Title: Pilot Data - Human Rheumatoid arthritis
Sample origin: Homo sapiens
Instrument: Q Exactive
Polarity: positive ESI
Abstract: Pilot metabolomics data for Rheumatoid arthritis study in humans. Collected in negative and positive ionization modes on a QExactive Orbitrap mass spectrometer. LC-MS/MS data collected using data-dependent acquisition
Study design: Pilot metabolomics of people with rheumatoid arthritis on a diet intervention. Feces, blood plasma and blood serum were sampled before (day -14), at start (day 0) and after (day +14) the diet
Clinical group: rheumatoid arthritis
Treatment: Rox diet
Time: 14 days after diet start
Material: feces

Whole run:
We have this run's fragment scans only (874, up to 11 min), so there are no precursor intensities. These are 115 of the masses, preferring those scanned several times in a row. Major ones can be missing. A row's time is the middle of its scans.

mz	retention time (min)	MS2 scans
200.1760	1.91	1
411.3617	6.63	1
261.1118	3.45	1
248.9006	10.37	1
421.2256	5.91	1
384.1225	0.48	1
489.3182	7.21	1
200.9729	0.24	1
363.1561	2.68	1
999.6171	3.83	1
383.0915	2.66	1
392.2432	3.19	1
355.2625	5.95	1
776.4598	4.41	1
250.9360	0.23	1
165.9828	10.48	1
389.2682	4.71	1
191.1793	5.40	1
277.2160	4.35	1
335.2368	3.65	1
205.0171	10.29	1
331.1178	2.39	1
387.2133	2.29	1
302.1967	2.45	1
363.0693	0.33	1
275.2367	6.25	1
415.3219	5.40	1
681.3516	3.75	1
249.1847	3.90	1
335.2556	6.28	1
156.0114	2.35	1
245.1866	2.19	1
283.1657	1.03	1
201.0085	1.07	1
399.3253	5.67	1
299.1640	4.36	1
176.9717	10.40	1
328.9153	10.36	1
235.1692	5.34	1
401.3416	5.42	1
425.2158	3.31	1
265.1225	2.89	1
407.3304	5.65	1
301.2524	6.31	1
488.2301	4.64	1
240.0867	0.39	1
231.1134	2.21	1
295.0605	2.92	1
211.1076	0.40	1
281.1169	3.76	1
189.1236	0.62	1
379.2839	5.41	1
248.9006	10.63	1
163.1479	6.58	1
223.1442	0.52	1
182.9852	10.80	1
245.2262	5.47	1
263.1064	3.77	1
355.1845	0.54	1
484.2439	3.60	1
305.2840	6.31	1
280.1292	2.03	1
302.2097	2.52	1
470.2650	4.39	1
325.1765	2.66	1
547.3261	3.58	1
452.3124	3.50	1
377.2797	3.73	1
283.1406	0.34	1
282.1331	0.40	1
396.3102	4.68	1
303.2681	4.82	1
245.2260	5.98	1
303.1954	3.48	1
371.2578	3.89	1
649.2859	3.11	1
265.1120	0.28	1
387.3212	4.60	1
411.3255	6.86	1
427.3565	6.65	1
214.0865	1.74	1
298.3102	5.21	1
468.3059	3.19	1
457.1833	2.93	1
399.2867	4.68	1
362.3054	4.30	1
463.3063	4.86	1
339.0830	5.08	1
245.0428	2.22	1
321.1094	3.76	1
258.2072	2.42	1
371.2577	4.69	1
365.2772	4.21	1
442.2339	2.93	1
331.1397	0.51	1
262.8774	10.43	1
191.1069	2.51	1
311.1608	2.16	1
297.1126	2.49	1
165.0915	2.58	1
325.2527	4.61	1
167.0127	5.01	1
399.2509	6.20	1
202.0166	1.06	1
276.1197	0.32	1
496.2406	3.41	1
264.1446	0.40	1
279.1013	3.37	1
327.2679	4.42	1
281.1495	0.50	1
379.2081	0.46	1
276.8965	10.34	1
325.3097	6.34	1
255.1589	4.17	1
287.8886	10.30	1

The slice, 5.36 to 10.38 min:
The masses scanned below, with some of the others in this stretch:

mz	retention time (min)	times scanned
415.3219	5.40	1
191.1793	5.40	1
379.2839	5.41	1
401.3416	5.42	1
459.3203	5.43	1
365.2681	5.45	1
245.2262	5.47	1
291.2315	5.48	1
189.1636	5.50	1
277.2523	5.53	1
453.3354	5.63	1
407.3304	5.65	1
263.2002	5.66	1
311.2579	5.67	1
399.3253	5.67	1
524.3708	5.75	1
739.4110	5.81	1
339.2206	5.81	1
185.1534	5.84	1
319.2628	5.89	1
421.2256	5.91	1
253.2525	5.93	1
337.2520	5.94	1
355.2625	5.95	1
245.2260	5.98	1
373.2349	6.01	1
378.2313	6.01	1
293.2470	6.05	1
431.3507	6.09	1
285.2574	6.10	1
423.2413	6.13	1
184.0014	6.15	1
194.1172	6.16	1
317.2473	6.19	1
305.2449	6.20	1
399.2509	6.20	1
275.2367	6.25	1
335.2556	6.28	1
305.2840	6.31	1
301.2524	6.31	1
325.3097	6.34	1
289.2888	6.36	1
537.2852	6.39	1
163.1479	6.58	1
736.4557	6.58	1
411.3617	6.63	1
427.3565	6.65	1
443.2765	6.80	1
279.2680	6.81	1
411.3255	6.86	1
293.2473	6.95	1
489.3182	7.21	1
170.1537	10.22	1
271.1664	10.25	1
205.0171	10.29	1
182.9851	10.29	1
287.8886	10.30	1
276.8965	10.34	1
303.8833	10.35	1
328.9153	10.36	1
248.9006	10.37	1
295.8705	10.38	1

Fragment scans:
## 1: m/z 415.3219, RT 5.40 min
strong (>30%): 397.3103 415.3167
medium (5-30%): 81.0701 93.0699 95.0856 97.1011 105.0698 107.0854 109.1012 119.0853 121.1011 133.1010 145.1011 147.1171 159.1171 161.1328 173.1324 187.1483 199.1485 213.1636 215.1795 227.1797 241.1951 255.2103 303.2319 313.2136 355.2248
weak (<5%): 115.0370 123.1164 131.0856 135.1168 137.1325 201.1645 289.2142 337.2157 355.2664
Composition C27H43O3+; not identified further. Estimated probability 1.00. Class: Steroids and steroid derivatives.
Peaks: 81.0701 C6H9+; 93.0699 C7H9+; 95.0856 C7H11+; 97.1011 C7H13+; 105.0698 C8H9+; 107.0854 C8H11+; 109.1012 C8H13+; 119.0853 C9H11+; 121.1011 C9H13+; 131.0856 C10H11+; 133.1010 C10H13+; 135.1168 C10H15+; 137.1325 C10H17+; 145.1011 C11H13+; 147.1171 C11H15+; 159.1171 C12H15+; 161.1328 C12H17+; 173.1324 C13H17+; 187.1483 C14H19+; 199.1485 C15H19+; 201.1645 C15H21+; 213.1636 C16H21+; 215.1795 C16H23+; 227.1797 C17H23+; 241.1951 C18H25+; 255.2103 C19H27+; 303.2319 C20H31O2+; 397.3103 C27H41O2+; 415.3167 C27H43O3+ precursor

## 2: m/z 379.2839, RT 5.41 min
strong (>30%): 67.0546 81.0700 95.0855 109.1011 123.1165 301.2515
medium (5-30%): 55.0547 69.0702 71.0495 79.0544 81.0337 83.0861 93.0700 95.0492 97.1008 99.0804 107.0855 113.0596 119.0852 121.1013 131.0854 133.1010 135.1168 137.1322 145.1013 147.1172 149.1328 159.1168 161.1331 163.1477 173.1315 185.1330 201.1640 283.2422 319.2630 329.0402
Level 3: related to MG 18:3, with +C2H2 (+26.0157 Da). So [M+H]+ of C23H38O4. The formula is firmer than the structure.
Peaks: 55.0547 C4H7+; 67.0546 C5H7+; 69.0702 C5H9+; 71.0495 C4H7O+; 79.0544 C6H7+; 81.0700 C6H9+; 83.0861 C6H11+; 93.0700 C7H9+; 95.0855 C7H11+; 97.1008 C7H13+; 99.0804 C6H11O+; 107.0855 C8H11+; 109.1011 C8H13+; 119.0852 C9H11+; 121.1013 C9H13+; 123.1165 C9H15+; 131.0854 C10H11+; 133.1010 C10H13+; 135.1168 C10H15+; 137.1322 C10H17+; 145.1013 C11H13+; 147.1172 C11H15+; 149.1328 C11H17+; 159.1168 C12H15+; 161.1331 C12H17+; 163.1477 C12H19+; 173.1315 C13H17+; 185.1330 C14H17+; 201.1640 C15H21+

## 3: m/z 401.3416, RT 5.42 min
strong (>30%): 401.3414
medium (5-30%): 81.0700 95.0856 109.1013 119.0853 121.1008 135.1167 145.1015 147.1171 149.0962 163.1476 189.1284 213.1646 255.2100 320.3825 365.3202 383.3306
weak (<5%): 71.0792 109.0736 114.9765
Composition C27H45O2+; not identified further. Estimated probability 1.00. Class: Steroids and steroid derivatives.
Peaks: 81.0700 C6H9+; 95.0856 C7H11+; 109.1013 C8H13+; 119.0853 C9H11+; 121.1008 C9H13+; 135.1167 C10H15+; 145.1015 C11H13+; 147.1171 C11H15+; 149.0962 C10H13O+; 163.1476 C12H19+; 213.1646 C16H21+; 255.2100 C19H27+; 365.3202 C27H41+; 383.3306 C27H43O+; 401.3414 C27H45O2+ precursor

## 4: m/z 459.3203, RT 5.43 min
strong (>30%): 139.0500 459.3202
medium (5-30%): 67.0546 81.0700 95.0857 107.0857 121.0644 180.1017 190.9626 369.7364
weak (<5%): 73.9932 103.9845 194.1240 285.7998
Formula candidates: C27H43N2O4+, score 0.24. Fragments with one fitting formula: 139.0500 C6H7N2O2+, 107.0857 C8H11+, 95.0857 C7H11+, 81.0700 C6H9+, 67.0546 C5H7+.

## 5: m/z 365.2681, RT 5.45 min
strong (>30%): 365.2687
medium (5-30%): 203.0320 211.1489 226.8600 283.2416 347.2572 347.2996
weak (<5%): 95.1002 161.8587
Composition C22H37O4+; not identified further.

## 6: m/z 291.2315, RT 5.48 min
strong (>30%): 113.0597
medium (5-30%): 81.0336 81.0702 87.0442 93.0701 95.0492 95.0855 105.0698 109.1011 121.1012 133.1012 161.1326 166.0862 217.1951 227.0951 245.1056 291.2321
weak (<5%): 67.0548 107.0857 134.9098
Composition C19H31O2+; not identified further. Estimated probability 1.00.
Peaks: 67.0548 C5H7+; 81.0336 C5H5O+; 81.0702 C6H9+; 87.0442 C4H7O2+; 93.0701 C7H9+; 95.0492 C6H7O+; 95.0855 C7H11+; 105.0698 C8H9+; 107.0857 C8H11+; 109.1011 C8H13+; 113.0597 C6H9O2+; 121.1012 C9H13+; 133.1012 C10H13+; 161.1326 C12H17+; 217.1951 C16H25+; 291.2321 C19H31O2+ precursor

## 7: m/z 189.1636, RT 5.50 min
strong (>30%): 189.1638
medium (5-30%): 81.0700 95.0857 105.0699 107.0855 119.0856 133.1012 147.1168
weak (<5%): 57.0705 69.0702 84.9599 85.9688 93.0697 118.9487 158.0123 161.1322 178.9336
Composition C14H21+; not identified further. Estimated probability 1.00.
Peaks: 57.0705 C4H9+; 69.0702 C5H9+; 81.0700 C6H9+; 93.0697 C7H9+; 95.0857 C7H11+; 105.0699 C8H9+; 107.0855 C8H11+; 119.0856 C9H11+; 133.1012 C10H13+; 147.1168 C11H15+; 161.1322 C12H17+; 189.1638 C14H21+ precursor

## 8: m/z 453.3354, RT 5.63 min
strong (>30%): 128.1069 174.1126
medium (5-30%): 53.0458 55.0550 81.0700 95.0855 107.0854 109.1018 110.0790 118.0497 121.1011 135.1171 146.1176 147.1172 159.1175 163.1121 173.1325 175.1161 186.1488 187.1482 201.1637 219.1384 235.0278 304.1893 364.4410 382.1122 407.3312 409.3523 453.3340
Ion formula probably C30H45O3+.

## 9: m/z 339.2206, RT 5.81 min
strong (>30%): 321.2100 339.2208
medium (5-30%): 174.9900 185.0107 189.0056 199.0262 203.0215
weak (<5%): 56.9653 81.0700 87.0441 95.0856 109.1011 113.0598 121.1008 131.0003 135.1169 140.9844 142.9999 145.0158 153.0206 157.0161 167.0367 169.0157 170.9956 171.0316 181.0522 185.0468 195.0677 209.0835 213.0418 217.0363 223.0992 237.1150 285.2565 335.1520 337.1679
Likely metal adduct ion. Estimated probability 0.51.

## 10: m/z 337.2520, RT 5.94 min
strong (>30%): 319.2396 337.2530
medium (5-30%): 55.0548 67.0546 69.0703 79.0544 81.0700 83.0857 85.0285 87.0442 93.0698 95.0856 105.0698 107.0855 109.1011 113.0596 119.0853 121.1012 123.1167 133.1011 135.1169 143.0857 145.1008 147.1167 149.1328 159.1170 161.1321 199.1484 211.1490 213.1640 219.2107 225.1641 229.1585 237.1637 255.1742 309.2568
Composition C24H33O+; not identified further. Estimated probability 0.98.
Peaks: 55.0548 C4H7+; 67.0546 C5H7+; 69.0703 C5H9+; 79.0544 C6H7+; 81.0700 C6H9+; 83.0857 C6H11+; 93.0698 C7H9+; 95.0856 C7H11+; 105.0698 C8H9+; 107.0855 C8H11+; 109.1011 C8H13+; 119.0853 C9H11+; 121.1012 C9H13+; 123.1167 C9H15+; 133.1011 C10H13+; 135.1169 C10H15+; 143.0857 C11H11+; 145.1008 C11H13+; 147.1167 C11H15+; 149.1328 C11H17+; 159.1170 C12H15+; 161.1321 C12H17+; 199.1484 C15H19+; 211.1490 C16H19+; 213.1640 C16H21+; 219.2107 C16H27+; 225.1641 C17H21+; 229.1585 C16H21O+; 237.1637 C18H21+; 255.1742 C18H23O+; 309.2568 C23H33+; 337.2530 C24H33O+ precursor

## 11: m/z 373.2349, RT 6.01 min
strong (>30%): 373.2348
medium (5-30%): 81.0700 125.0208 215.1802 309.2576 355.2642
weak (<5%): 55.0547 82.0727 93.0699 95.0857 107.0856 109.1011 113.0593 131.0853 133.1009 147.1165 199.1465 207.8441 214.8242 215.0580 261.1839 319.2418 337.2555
Ion formula probably C21H34NaO4+. This scan alone may not settle the call. Estimated probability 0.82.
Peaks: 55.0547 C4H7+; 81.0700 C6H9+; 93.0699 C7H9+; 95.0857 C7H11+; 107.0856 C8H11+; 109.1011 C8H13+; 113.0593 C6H9O2+; 125.0208 C4H6NaO3+; 131.0853 C10H11+; 133.1009 C10H13+; 147.1165 C11H15+; 215.1802 C16H23+; 261.1839 C17H25O2+; 373.2348 C21H34NaO4+ precursor

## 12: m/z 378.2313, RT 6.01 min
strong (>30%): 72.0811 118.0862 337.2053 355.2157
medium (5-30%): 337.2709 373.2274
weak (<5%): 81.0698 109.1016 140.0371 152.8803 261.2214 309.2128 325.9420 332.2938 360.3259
Fragments with one fitting formula: 118.0862 C5H12NO2+, 72.0811 C4H10N+.

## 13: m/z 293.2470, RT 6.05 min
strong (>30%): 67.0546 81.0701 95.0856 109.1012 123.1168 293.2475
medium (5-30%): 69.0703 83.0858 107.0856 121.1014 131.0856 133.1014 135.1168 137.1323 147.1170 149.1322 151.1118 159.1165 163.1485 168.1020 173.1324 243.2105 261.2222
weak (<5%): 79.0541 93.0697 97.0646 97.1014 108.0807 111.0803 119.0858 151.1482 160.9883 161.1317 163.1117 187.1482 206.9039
Tentatively the lipid FA 18:3 methyl ester (C19H32O2, [M+H]+). Estimated probability 0.83.
Peaks: 67.0546 C5H7+; 69.0703 C5H9+; 79.0541 C6H7+; 81.0701 C6H9+; 83.0858 C6H11+; 93.0697 C7H9+; 95.0856 C7H11+; 97.0646 C6H9O+; 97.1014 C7H13+; 107.0856 C8H11+; 109.1012 C8H13+; 111.0803 C7H11O+; 119.0858 C9H11+; 121.1014 C9H13+; 123.1168 C9H15+; 131.0856 C10H11+; 133.1014 C10H13+; 135.1168 C10H15+; 137.1323 C10H17+; 147.1170 C11H15+; 149.1322 C11H17+; 151.1118 C10H15O+; 151.1482 C11H19+; 159.1165 C12H15+; 161.1317 C12H17+; 163.1117 C11H15O+; 163.1485 C12H19+; 243.2105 C18H27+; 261.2222 C18H29O+; 293.2475 C19H33O2+ precursor

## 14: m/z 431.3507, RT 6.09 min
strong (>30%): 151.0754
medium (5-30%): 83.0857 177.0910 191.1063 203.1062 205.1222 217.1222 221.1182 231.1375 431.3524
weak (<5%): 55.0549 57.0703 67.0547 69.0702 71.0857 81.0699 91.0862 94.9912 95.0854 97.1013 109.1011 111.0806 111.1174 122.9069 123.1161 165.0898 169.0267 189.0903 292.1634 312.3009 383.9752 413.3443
Likely formula C28H46O3 ([M+H]+, ion C28H47O3+). Estimated probability 0.83.
Structure candidates for C28H46O3 [M+H]+, most likely first: Cc1c(O)cc2c(c1C)OC(C)(C(=O)CCC(C)CCCC(C)CCCC(C)C)CC2 (in silico): 0.08; Cc1c(O)cc2c(c1C)OC(C)(CCCC(C)CCCC(C)CCCC(C)C)CC2=O: 0.04; not listed: 0.88
Peaks: 83.0857 C6H11+; 95.0854 C7H11+; 97.1013 C7H13+; 109.1011 C8H13+; 151.0754 C9H11O2+; 177.0910 C11H13O2+; 191.1063 C12H15O2+; 203.1062 C13H15O2+; 205.1222 C13H17O2+; 217.1222 C14H17O2+; 221.1182 C13H17O3+; 231.1375 C15H19O2+; 431.3524 C28H47O3+ precursor

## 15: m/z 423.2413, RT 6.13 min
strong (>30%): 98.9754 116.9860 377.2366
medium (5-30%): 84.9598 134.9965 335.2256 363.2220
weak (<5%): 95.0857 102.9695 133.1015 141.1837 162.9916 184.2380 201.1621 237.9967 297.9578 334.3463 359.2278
Formula candidates: C20H41O5P2+, score 0.16. Losses from the precursor: CH2O2 to 377.2366.

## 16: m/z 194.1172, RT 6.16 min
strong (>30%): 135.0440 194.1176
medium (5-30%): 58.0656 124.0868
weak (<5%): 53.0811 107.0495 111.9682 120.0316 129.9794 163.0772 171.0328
Tentatively (4-carboxyphenyl)methyl-trimethylazanium, C[N+](C)(C)Cc1ccc(C(=O)O)cc1 (C11H16NO2, [M]+). Estimated probability 0.57.
Structure candidates for C11H16NO2 [M]+, most likely first: (4-carboxyphenyl)methyl-trimethylazanium, C[N+](C)(C)Cc1ccc(C(=O)O)cc1: 0.57; (3-carboxyphenyl)methyl-trimethylazanium, C[N+](C)(C)Cc1cccc(C(=O)O)c1: 0.06; not listed: 0.37
Peaks: 58.0656 C3H8N+; 107.0495 C7H7O+; 135.0440 C8H7O2+; 194.1176 C11H16NO2+ precursor

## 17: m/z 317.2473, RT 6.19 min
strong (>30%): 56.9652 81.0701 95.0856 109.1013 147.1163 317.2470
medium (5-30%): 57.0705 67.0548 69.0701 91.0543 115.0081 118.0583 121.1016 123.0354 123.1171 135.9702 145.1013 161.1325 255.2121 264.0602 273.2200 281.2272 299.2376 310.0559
Likely formula C21H32O2 ([M+H]+, ion C21H33O2+). Estimated probability 0.73. Class: Steroids and steroid derivatives.
Peaks: 57.0705 C4H9+; 67.0548 C5H7+; 69.0701 C5H9+; 81.0701 C6H9+; 91.0543 C7H7+; 95.0856 C7H11+; 109.1013 C8H13+; 121.1016 C9H13+; 123.1171 C9H15+; 145.1013 C11H13+; 147.1163 C11H15+; 161.1325 C12H17+; 281.2272 C21H29+; 299.2376 C21H31O+; 317.2470 C21H33O2+ precursor

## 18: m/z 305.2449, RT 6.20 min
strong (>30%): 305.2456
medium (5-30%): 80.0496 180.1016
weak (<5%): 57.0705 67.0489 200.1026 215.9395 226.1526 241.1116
Ion formula probably C18H34NaO2+. Another ion of the same compound would help confirm this.

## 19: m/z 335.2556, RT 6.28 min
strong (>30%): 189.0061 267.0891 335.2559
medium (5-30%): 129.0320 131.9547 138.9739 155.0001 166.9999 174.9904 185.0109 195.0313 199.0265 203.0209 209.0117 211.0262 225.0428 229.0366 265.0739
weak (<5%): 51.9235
Composition C19H36NaO3+; not identified further. Another ion of the same compound would help confirm this.

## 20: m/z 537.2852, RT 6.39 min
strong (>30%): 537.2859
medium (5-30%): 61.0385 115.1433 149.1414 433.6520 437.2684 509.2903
Ion formula probably C33H37N4O3+. This scan alone may not settle the call. Estimated probability 0.70.
Peaks: 437.2684 C29H33N4+; 509.2903 C32H37N4O2+; 537.2859 C33H37N4O3+ precursor

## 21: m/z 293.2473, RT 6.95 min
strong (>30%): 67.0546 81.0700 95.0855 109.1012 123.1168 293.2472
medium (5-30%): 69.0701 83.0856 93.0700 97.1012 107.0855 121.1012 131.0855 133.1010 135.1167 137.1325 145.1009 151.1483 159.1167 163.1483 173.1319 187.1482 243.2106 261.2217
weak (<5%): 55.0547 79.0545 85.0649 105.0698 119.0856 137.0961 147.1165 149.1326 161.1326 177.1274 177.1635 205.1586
Tentatively the lipid FA 18:3 methyl ester (C19H32O2, [M+H]+). Estimated probability 0.84.
Peaks: 55.0547 C4H7+; 67.0546 C5H7+; 69.0701 C5H9+; 79.0545 C6H7+; 81.0700 C6H9+; 83.0856 C6H11+; 93.0700 C7H9+; 95.0855 C7H11+; 97.1012 C7H13+; 107.0855 C8H11+; 109.1012 C8H13+; 121.1012 C9H13+; 123.1168 C9H15+; 131.0855 C10H11+; 133.1010 C10H13+; 135.1167 C10H15+; 137.0961 C9H13O+; 137.1325 C10H17+; 145.1009 C11H13+; 147.1165 C11H15+; 149.1326 C11H17+; 151.1483 C11H19+; 159.1167 C12H15+; 161.1326 C12H17+; 163.1483 C12H19+; 243.2106 C18H27+; 261.2217 C18H29O+; 293.2472 C19H33O2+ precursor

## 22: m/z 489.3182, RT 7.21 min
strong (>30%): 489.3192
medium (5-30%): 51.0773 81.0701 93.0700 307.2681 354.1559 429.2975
Ion formula probably C27H46NaO6+. Estimated probability 0.84.
Peaks: 81.0701 C6H9+; 93.0700 C7H9+; 429.2975 C25H42NaO4+; 489.3192 C27H46NaO6+ precursor

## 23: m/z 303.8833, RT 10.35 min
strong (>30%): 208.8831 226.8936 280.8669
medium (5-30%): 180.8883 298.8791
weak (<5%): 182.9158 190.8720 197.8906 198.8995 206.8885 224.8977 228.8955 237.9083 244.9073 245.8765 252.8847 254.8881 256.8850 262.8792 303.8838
Likely inorganic or metal-containing ion. Estimated probability 0.80.

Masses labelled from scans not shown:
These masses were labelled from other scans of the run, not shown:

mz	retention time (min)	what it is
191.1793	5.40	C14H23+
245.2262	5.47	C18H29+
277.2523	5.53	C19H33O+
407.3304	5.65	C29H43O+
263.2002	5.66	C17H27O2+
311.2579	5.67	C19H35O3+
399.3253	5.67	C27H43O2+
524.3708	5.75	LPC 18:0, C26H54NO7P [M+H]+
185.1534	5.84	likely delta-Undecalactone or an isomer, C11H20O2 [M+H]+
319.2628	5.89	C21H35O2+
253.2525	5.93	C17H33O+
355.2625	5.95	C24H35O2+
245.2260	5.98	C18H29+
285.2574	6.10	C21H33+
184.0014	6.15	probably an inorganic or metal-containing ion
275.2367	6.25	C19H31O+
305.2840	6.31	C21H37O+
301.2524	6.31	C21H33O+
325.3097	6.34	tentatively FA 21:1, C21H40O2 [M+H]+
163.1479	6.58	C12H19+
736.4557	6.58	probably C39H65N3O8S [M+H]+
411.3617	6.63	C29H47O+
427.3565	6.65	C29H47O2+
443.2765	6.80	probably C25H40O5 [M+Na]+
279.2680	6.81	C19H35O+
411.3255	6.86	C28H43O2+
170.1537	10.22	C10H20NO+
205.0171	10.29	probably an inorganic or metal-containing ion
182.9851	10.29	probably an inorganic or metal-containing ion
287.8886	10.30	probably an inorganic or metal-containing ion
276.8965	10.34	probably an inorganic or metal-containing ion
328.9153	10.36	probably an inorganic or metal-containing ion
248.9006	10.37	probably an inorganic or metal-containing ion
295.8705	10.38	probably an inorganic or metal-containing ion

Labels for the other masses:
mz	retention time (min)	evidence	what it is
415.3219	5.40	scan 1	C27H43O3+
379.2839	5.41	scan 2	probably C23H38O4 [M+H]+
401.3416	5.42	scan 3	C27H45O2+
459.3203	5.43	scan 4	unknown
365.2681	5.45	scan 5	probably C22H37O4+
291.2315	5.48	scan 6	C19H31O2+
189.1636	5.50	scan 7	C14H21+
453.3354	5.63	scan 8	tentatively C30H45O3+
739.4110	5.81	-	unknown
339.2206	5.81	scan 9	probably a metal adduct ion
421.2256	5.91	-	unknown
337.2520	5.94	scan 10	C24H33O+
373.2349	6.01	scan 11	tentatively C21H34NaO4+
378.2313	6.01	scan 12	unknown
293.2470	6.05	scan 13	tentatively FA 18:3 methyl ester, C19H32O2 [M+H]+
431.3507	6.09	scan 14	probably C28H46O3 [M+H]+
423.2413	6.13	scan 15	unknown
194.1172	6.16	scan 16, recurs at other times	tentatively (4-carboxyphenyl)methyl-trimethylazanium, C11H16NO2 [M]+, usually a lab contaminant (perhaps background, or a peak's tail)
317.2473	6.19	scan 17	probably C21H32O2 [M+H]+
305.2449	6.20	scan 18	tentatively C18H34NaO2+
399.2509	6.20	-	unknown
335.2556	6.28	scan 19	probably C19H36NaO3+
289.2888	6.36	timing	probably [M+H-2H2O]+ of the molecule that gives 325.3097 (tentatively FA 21:1)
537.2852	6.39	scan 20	tentatively C33H37N4O3+
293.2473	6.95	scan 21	tentatively FA 18:3 methyl ester, C19H32O2 [M+H]+
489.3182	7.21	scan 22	tentatively C27H46NaO6+
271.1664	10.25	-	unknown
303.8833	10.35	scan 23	probably an inorganic or metal-containing ion

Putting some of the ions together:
- At 6.34 min, 2 masses probably come from one molecule, tentatively FA 21:1 (C21H40O2): 325.3097 [M+H]+ and 289.2888 [M+H-2H2O]+.